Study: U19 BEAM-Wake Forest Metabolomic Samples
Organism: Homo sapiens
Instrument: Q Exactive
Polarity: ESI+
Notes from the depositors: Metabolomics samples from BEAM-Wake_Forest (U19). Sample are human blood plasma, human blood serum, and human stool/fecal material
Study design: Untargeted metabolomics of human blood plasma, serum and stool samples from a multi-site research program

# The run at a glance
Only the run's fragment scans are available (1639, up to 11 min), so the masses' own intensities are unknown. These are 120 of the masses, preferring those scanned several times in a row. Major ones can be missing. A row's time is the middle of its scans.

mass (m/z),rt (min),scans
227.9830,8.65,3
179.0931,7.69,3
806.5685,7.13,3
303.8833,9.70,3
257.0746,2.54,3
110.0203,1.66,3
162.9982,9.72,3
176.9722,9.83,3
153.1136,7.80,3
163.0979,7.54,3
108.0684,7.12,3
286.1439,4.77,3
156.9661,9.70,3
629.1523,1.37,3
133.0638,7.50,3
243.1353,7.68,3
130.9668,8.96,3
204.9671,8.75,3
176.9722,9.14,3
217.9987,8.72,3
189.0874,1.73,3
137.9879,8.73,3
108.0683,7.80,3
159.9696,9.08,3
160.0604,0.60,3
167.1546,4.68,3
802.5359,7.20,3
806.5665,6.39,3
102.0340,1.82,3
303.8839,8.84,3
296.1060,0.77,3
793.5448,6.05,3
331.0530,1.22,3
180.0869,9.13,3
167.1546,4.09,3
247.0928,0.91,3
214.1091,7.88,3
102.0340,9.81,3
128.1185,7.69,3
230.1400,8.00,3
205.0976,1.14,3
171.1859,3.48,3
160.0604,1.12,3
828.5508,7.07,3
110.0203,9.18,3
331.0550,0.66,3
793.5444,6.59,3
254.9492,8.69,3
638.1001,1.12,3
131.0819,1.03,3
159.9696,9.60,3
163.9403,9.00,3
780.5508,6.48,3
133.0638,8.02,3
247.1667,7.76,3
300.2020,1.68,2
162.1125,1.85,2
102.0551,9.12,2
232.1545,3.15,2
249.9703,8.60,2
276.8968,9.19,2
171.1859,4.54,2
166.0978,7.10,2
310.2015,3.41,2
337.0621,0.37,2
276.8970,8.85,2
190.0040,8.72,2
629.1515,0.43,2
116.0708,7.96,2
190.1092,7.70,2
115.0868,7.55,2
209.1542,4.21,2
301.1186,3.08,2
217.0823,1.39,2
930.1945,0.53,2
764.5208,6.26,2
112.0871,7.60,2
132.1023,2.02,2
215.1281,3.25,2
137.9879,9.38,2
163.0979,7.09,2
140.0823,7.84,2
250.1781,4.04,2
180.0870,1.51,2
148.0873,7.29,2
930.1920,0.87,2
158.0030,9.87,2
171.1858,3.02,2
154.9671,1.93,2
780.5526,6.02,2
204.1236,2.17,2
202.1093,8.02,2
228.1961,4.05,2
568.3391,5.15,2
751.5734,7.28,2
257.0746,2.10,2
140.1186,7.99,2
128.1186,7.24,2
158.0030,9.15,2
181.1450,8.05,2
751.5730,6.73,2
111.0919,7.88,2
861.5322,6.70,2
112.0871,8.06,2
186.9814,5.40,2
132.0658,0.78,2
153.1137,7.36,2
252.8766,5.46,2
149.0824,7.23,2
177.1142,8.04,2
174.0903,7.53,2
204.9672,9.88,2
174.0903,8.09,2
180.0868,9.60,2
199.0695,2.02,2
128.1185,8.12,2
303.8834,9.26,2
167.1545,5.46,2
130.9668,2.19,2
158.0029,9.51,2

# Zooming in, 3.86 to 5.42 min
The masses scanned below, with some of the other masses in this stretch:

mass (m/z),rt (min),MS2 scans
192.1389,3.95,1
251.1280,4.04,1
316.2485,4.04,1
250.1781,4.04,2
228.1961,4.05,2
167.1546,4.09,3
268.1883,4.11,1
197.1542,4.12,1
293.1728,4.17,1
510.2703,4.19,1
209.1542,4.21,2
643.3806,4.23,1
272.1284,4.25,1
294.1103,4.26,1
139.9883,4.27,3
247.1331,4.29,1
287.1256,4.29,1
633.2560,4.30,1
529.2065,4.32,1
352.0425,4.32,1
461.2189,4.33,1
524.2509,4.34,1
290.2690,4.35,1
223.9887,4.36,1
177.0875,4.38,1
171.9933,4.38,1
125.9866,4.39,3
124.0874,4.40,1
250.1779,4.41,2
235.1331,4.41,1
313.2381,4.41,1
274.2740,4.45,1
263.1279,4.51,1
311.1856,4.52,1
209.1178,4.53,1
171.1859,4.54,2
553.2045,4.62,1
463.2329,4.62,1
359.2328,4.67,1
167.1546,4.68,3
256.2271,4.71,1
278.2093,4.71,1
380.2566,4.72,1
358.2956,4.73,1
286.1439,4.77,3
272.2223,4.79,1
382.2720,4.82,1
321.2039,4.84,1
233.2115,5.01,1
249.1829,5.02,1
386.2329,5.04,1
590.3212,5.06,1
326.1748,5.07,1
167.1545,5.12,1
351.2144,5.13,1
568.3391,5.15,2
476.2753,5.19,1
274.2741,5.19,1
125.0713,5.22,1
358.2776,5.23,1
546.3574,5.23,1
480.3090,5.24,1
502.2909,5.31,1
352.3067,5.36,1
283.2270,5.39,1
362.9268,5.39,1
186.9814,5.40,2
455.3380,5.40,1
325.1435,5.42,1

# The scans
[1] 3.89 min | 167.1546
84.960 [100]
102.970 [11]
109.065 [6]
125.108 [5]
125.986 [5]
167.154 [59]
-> Tentative composition C10H19N2+. The call may need more than this one scan. Some main peaks are unassigned, so the spectrum may be mixed.

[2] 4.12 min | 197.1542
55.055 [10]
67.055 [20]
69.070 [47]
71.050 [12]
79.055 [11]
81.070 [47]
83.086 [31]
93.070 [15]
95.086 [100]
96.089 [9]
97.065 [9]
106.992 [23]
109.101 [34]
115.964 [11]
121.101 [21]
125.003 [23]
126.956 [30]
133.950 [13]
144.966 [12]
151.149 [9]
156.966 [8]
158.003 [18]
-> Ion formula C12H21O2+; adduct and structure open.
Fragment ions: 55.055 C4H7+; 67.055 C5H7+; 69.070 C5H9+; 71.050 C4H7O+; 79.055 C6H7+; 81.070 C6H9+; 83.086 C6H11+; 93.070 C7H9+; 95.086 C7H11+; 97.065 C6H9O+; 109.101 C8H13+ (C4H8O2 lost); 121.101 C9H13+ (C3H8O2 lost); 151.149 C11H19+ (CH2O2 lost)

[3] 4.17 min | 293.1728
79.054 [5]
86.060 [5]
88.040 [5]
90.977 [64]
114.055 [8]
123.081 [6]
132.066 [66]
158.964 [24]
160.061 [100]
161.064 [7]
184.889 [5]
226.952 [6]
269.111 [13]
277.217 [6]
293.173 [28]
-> Ion formula C15H26NaO4+; adduct and structure open. Another ion of the same compound would help confirm this. Some main peaks are unassigned, so the spectrum may be mixed.

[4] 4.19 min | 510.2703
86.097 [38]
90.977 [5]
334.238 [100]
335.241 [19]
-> Tentative composition C26H40NO9+. Another ion of the same compound would help confirm this.
Fragment ions: 86.097 C5H12N+; 334.238 C20H32NO3+

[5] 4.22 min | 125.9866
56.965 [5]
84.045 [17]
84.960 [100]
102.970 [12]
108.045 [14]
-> Probably not a sample metabolite as such: calcium adduct ion, CaC3H4NO2+.

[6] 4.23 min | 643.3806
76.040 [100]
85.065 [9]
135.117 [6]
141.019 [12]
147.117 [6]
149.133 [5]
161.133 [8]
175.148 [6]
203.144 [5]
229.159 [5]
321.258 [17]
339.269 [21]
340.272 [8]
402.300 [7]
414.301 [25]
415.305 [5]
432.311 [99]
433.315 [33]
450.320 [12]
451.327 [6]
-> Tentatively Glycochenodeoxycholic acid 3-glucuronide, CC(CCC(=O)NCC(=O)O)C1CCC2C3C(O)CC4CC(OC5OC(C(=O)O)C(O)C(O)C5O)CCC4(C)C3CCC12C or a related isomer (C32H51NO11, [M+NH4]+). Class: Steroids and steroid derivatives.
Chance of each structure for C32H51NO11 [M+NH4]+: Glycochenodeoxycholic acid 3-glucuronide, CC(CCC(=O)NCC(=O)O)C1CCC2C3C(O)CC4CC(OC5OC(C(=O)O)C(O)C(O)C5O)CCC4(C)C3CCC12C 33%; something else 67%
Fragment ions: 76.040 C2H6NO2+; 85.065 C5H9O+; 135.117 C10H15+; 141.019 C6H5O4+; 147.117 C11H15+; 149.133 C11H17+; 161.133 C12H17+; 175.148 C13H19+; 203.144 C14H19O+; 229.159 C16H21O+; 321.258 C24H33+; 339.269 C24H35O+; 402.300 C25H40NO3+; 414.301 C26H40NO3+; 432.311 C26H42NO4+

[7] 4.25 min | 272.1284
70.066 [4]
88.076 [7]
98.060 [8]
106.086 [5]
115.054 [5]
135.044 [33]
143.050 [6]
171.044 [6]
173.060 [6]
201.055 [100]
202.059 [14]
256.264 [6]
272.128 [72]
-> Level 3: C16H17NO3 | [M+H]+ | Piperyline or isomer | O=C(C=CC=Cc1ccc2c(c1)OCO2)N1CCCC1.
Fragment ions: 98.060 C5H8NO+; 115.054 C9H7+; 135.044 C8H7O2+; 143.050 C10H7O+; 171.044 C11H7O2+; 173.060 C11H9O2+ (C5H9NO lost); 201.055 C12H9O3+ (C4H9N lost); 272.128 C16H18NO3+ precursor

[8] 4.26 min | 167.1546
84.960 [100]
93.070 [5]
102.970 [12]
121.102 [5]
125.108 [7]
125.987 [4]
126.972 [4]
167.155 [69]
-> Tentative composition C10H19N2+. The call may need more than this one scan. Some main peaks are unassigned, so the spectrum may be mixed.

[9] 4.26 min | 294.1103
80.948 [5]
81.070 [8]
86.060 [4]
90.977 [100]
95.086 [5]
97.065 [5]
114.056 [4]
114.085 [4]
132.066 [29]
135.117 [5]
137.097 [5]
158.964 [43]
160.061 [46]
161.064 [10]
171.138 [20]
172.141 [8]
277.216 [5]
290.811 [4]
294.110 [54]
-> Appears at about the same time as scan 7, and the two masses fit one molecule, C16H17NO3, as [M+H]+ there and [M+Na]+ here. So this ion is probably C16H17NNaO3+.

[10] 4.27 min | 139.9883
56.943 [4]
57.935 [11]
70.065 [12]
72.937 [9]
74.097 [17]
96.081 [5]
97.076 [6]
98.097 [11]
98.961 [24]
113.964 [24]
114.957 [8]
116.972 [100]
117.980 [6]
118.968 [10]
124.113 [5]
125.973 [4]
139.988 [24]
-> Reads as inorganic or metal-containing ion.

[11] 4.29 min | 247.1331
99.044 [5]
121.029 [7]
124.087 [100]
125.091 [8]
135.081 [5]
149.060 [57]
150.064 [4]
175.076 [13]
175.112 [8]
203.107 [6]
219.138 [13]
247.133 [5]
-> Ion formula C15H19O3+; adduct and structure open. Another ion of the same compound would help confirm this.

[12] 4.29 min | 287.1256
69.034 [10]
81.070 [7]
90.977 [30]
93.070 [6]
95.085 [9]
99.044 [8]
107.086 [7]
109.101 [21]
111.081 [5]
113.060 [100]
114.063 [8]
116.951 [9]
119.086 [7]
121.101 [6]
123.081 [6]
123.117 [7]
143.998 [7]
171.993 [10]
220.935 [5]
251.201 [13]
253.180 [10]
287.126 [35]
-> [M+Na]+ of C15H20O4; best candidate, uncertain: 5-(4-ethoxyphenyl)-3,3-dimethyl-5-oxopentanoic acid, CCOc1ccc(C(=O)CC(C)(C)CC(=O)O)cc1. Class: Organooxygen compounds. Another ion of the same compound would help confirm this.
Fragment ions: 69.034 C4H5O+; 81.070 C6H9+; 93.070 C7H9+; 95.085 C7H11+; 99.044 C5H7O2+; 107.086 C8H11+; 109.101 C8H13+; 111.081 C7H11O+; 113.060 C6H9O2+; 119.086 C9H11+; 121.101 C9H13+; 123.081 C8H11O+; 123.117 C9H15+; 287.126 C15H20NaO4+ precursor

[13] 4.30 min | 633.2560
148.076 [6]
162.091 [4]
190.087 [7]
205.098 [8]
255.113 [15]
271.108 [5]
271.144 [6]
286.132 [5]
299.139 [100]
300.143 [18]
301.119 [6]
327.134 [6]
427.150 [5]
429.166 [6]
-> Tentative composition C33H37N4O9+.
Fragment ions: 148.076 C9H10NO+; 162.091 C10H12NO+; 190.087 C11H12NO2+; 205.098 C11H13N2O2+; 255.113 C15H15N2O2+; 271.108 C15H15N2O3+; 271.144 C16H19N2O2+; 299.139 C17H19N2O3+; 301.119 C16H17N2O4+; 327.134 C18H19N2O4+; 427.150 C22H23N2O7+; 429.166 C22H25N2O7+

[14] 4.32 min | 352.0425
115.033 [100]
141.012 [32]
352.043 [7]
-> [M+H]+ of C14H13N3O4S2: Meloxicam, Cc1cnc(NC(=O)C2=C(O)c3ccccc3S(=O)(=O)N2C)s1. Class: Benzothiazines.
Chance of each structure for C14H13N3O4S2 [M+H]+: Meloxicam, Cc1cnc(NC(=O)C2=C(O)c3ccccc3S(=O)(=O)N2C)s1 94%; something else 6%
Fragment ions: 115.033 C4H7N2S+ (*Nc1ncc(C)s1); 141.012 C5H5N2OS+ (*C(=O)Nc1ncc(C)s1); 352.043 C14H14N3O4S2+ precursor

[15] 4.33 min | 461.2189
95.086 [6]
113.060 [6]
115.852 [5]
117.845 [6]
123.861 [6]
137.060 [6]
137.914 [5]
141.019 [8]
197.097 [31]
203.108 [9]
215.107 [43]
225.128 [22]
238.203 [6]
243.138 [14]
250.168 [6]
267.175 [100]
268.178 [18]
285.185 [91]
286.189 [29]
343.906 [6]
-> C25H33O8+; most likely C25H32O8 as [M+H]+. No structure assigned.
Fragment ions: 95.086 C7H11+; 113.060 C6H9O2+; 137.060 C8H9O2+; 141.019 C6H5O4+; 197.097 C14H13O+; 215.107 C14H15O2+; 225.128 C16H17O+; 243.138 C16H19O2+; 267.175 C19H23O+; 285.185 C19H25O2+

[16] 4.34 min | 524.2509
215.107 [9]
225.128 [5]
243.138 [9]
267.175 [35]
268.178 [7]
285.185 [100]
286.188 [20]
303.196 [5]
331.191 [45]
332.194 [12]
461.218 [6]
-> C26H38NO10+; most likely C26H34O10 as [M+NH4]+. No structure assigned. Class: Prenol lipids.
Fragment ions: 215.107 C14H15O2+; 225.128 C16H17O+; 243.138 C16H19O2+; 267.175 C19H23O+; 285.185 C19H25O2+; 303.196 C19H27O3+; 331.191 C20H27O4+; 461.218 C25H33O8+ (CH5NO2 lost)

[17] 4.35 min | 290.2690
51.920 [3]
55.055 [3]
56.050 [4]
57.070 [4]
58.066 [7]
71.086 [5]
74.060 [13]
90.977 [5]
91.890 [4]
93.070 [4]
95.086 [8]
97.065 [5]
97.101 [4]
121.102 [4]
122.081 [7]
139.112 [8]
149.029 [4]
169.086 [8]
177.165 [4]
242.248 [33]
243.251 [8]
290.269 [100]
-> Tentative composition C16H36NO3+.
Chance of each structure for C16H32O3 [M+NH4]+: 16-hydroxypalmitic acid, O=C(O)CCCCCCCCCCCCCCCO 14%; hydroxyhexadecanoate, CCCCCCCCCCCCCCC(O)C(=O)O 4%; something else 82%
Fragment ions: 55.055 C4H7+; 56.050 C3H6N+; 57.070 C4H9+; 58.066 C3H8N+; 71.086 C5H11+; 74.060 C3H8NO+; 93.070 C7H9+; 95.086 C7H11+; 97.065 C6H9O+; 97.101 C7H13+; 121.102 C9H13+; 122.081 C4H12NO3+; 139.112 C9H15O+; 177.165 C13H21+; 242.248 C15H32NO+ (CH4O2 lost); 290.269 C16H36NO3+ precursor

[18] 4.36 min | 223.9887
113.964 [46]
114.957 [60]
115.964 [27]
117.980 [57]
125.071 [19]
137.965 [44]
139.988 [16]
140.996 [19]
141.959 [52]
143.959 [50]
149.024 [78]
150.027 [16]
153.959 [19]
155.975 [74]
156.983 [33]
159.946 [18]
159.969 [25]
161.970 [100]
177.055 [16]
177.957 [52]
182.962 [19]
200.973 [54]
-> Reads as inorganic or metal-containing ion.

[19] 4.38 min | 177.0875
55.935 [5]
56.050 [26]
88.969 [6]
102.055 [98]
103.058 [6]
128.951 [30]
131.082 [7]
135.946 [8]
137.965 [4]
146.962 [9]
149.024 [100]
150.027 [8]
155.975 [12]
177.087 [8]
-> Ion formula C6H13N2O4+; adduct and structure open. Some main peaks are unassigned, so the spectrum may be mixed.

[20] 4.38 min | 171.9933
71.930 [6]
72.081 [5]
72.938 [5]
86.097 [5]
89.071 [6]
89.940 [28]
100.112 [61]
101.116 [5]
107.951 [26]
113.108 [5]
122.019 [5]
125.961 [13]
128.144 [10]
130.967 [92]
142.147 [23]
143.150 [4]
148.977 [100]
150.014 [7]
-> Reads as inorganic or metal-containing ion.

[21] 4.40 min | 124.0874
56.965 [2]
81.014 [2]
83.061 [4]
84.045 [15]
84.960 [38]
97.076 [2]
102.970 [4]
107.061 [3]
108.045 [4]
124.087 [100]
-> Tentative composition C6H10N3+. The call may need more than this one scan.

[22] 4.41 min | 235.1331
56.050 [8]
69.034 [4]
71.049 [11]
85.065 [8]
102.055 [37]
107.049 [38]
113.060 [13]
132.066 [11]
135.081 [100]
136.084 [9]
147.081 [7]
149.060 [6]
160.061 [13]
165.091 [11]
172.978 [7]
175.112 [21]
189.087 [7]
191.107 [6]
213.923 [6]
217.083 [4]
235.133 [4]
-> C14H19O3+; most likely C14H18O3 as [M+H]+. No structure assigned.
Fragment ions: 69.034 C4H5O+; 71.049 C4H7O+; 85.065 C5H9O+; 107.049 C7H7O+; 113.060 C6H9O2+; 135.081 C9H11O+; 147.081 C10H11O+ (C4H8O2 lost); 149.060 C9H9O2+ (C5H10O lost); 165.091 C10H13O2+ (C4H6O lost); 175.112 C12H15O+ (C2H4O2 lost); 191.107 C12H15O2+ (C2H4O lost); 235.133 C14H19O3+ precursor

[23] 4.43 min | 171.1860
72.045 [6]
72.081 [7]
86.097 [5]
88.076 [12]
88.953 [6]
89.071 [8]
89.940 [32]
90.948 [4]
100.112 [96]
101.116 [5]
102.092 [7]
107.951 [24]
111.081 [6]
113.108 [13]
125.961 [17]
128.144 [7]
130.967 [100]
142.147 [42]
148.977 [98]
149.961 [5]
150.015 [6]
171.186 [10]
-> Ion formula C10H23N2+; adduct and structure open. A better scan would help confirm this. Some main peaks are unassigned, so the spectrum may be mixed.

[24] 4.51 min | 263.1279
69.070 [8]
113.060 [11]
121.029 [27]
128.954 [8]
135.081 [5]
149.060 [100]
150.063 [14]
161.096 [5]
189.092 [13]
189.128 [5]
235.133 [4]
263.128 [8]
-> Ion formula C15H19O4+; adduct and structure open.
Fragment ions: 69.070 C5H9+; 113.060 C6H9O2+; 121.029 C7H5O2+; 135.081 C9H11O+; 149.060 C9H9O2+; 161.096 C11H13O+; 189.092 C12H13O2+ (C3H6O2 lost); 189.128 C13H17O+ (C2H2O3 lost); 235.133 C14H19O3+ (CO lost); 263.128 C15H19O4+ precursor

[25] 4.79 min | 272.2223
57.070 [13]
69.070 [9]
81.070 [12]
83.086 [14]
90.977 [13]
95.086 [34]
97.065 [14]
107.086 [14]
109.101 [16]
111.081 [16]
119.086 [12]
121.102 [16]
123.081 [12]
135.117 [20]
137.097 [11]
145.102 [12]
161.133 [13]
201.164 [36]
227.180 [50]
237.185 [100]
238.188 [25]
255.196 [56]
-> C15H30NO3+; most likely C15H26O3 as [M+NH4]+. No structure assigned.
Fragment ions: 57.070 C4H9+; 69.070 C5H9+; 81.070 C6H9+; 83.086 C6H11+; 95.086 C7H11+; 97.065 C6H9O+; 107.086 C8H11+; 109.101 C8H13+; 111.081 C7H11O+; 119.086 C9H11+; 121.102 C9H13+; 123.081 C8H11O+; 135.117 C10H15+; 137.097 C9H13O+; 145.102 C11H13+; 161.133 C12H17+; 201.164 C15H21+; 237.185 C15H25O2+ (H2O + NH3 lost); 255.196 C15H27O3+ (NH3 lost)

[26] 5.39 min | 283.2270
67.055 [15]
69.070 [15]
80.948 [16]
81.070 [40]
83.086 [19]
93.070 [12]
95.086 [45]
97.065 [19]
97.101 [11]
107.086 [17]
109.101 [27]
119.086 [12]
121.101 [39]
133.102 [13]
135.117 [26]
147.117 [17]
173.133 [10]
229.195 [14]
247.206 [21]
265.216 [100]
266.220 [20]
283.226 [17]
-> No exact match. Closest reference: FA 16:1 ([M+H-H2O]+ 237.2213), shifted by +46.0055 (+CH2O2). 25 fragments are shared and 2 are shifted. Ion formula C17H31O3+. The link is tentative.
Fragment ions: 67.055 C5H7+; 69.070 C5H9+; 81.070 C6H9+; 83.086 C6H11+; 93.070 C7H9+; 95.086 C7H11+; 97.065 C6H9O+; 97.101 C7H13+; 107.086 C8H11+; 109.101 C8H13+; 119.086 C9H11+; 121.101 C9H13+; 133.102 C10H13+; 135.117 C10H15+; 265.216 C17H29O2+ (H2O lost); 283.226 C17H31O3+ precursor

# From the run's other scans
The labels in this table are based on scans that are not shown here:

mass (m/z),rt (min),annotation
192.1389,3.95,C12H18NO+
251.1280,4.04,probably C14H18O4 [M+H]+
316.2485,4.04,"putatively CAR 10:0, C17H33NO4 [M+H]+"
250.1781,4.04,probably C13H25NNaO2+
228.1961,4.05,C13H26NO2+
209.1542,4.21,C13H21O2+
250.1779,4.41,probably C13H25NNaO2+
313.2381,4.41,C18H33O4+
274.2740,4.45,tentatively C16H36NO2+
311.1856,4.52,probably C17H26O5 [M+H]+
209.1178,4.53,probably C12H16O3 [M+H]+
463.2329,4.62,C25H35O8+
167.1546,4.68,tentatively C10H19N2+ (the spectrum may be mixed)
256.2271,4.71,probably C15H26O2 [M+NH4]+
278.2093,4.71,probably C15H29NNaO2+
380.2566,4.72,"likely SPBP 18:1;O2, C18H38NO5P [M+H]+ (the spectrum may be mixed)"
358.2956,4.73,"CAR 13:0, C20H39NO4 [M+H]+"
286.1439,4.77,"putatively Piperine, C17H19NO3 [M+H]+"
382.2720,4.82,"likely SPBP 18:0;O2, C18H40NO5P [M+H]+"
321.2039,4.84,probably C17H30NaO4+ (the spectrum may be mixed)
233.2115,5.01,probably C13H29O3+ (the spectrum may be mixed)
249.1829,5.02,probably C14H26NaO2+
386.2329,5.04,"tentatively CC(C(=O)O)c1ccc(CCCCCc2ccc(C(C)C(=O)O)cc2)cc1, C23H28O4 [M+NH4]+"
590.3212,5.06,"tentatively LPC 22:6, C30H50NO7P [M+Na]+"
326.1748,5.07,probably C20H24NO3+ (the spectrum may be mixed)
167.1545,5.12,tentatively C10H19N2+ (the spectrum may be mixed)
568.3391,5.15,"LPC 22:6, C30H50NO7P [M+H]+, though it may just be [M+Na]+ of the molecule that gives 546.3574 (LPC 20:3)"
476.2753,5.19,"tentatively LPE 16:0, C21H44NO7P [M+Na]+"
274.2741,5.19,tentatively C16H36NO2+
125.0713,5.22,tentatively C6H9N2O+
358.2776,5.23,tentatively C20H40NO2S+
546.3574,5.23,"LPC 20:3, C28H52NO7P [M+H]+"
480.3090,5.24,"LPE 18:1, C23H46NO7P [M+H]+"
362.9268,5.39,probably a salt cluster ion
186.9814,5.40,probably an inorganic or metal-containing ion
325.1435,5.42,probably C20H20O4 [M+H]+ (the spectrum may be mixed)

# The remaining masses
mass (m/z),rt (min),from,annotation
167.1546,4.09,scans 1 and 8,tentatively C10H19N2+ (the spectrum may be mixed)
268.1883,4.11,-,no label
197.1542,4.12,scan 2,C12H21O2+
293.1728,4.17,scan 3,probably C15H26NaO4+ (the spectrum may be mixed)
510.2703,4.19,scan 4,tentatively C26H40NO9+
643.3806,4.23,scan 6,"tentatively Glycochenodeoxycholic acid 3-glucuronide or an isomer, C32H51NO11 [M+NH4]+"
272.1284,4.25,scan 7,"tentatively Piperyline or an isomer, C16H17NO3 [M+H]+"
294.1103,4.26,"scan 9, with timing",probably [M+Na]+ of the molecule that gives 272.1284 (tentatively Piperyline or an isomer)
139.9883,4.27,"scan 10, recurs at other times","probably an inorganic or metal-containing ion (perhaps background, or a peak's tail)"
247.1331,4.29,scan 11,probably C15H19O3+
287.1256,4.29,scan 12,"tentatively 5-(4-ethoxyphenyl)-3,3-dimethyl-5-oxopentanoic acid, C15H20O4 [M+Na]+"
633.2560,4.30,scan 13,tentatively C33H37N4O9+
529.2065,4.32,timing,probably [M+Na]+ of the molecule that gives 524.2509 (C26H34O10)
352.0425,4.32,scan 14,"Meloxicam, C14H13N3O4S2 [M+H]+"
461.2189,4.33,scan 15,probably C25H32O8 [M+H]+
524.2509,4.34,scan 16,probably C26H34O10 [M+NH4]+
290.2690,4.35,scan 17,tentatively C16H36NO3+
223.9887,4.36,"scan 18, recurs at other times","probably an inorganic or metal-containing ion (perhaps background, or a peak's tail)"
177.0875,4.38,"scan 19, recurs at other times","probably C6H13N2O4+ (the spectrum may be mixed) (perhaps background, or a peak's tail)"
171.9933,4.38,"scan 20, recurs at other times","probably an inorganic or metal-containing ion (perhaps background, or a peak's tail)"
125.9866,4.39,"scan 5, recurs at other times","probably a calcium adduct ion (perhaps background, or a peak's tail)"
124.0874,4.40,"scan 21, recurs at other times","tentatively C6H10N3+ (perhaps background, or a peak's tail)"
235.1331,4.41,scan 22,probably C14H18O3 [M+H]+
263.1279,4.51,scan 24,C15H19O4+
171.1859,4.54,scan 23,probably C10H23N2+ (the spectrum may be mixed)
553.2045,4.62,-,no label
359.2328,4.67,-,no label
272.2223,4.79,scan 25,probably C15H26O3 [M+NH4]+
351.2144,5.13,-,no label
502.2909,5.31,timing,probably [M+Na]+ of the molecule that gives 480.3090 (LPE 18:1)
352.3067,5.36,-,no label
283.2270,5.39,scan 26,C17H31O3+
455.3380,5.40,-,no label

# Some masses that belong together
- At 4.25 min, 2 masses probably come from one molecule, tentatively Piperyline or an isomer (C16H17NO3): 272.1284 [M+H]+ and 294.1103 [M+Na]+.
- At 4.34 min, 2 masses probably come from one molecule, C26H34O10: 524.2509 [M+NH4]+ and 529.2065 [M+Na]+.
- At 5.24 min, 2 masses probably come from one molecule, LPE 18:1 (C23H46NO7P): 480.3090 [M+H]+ and 502.2909 [M+Na]+.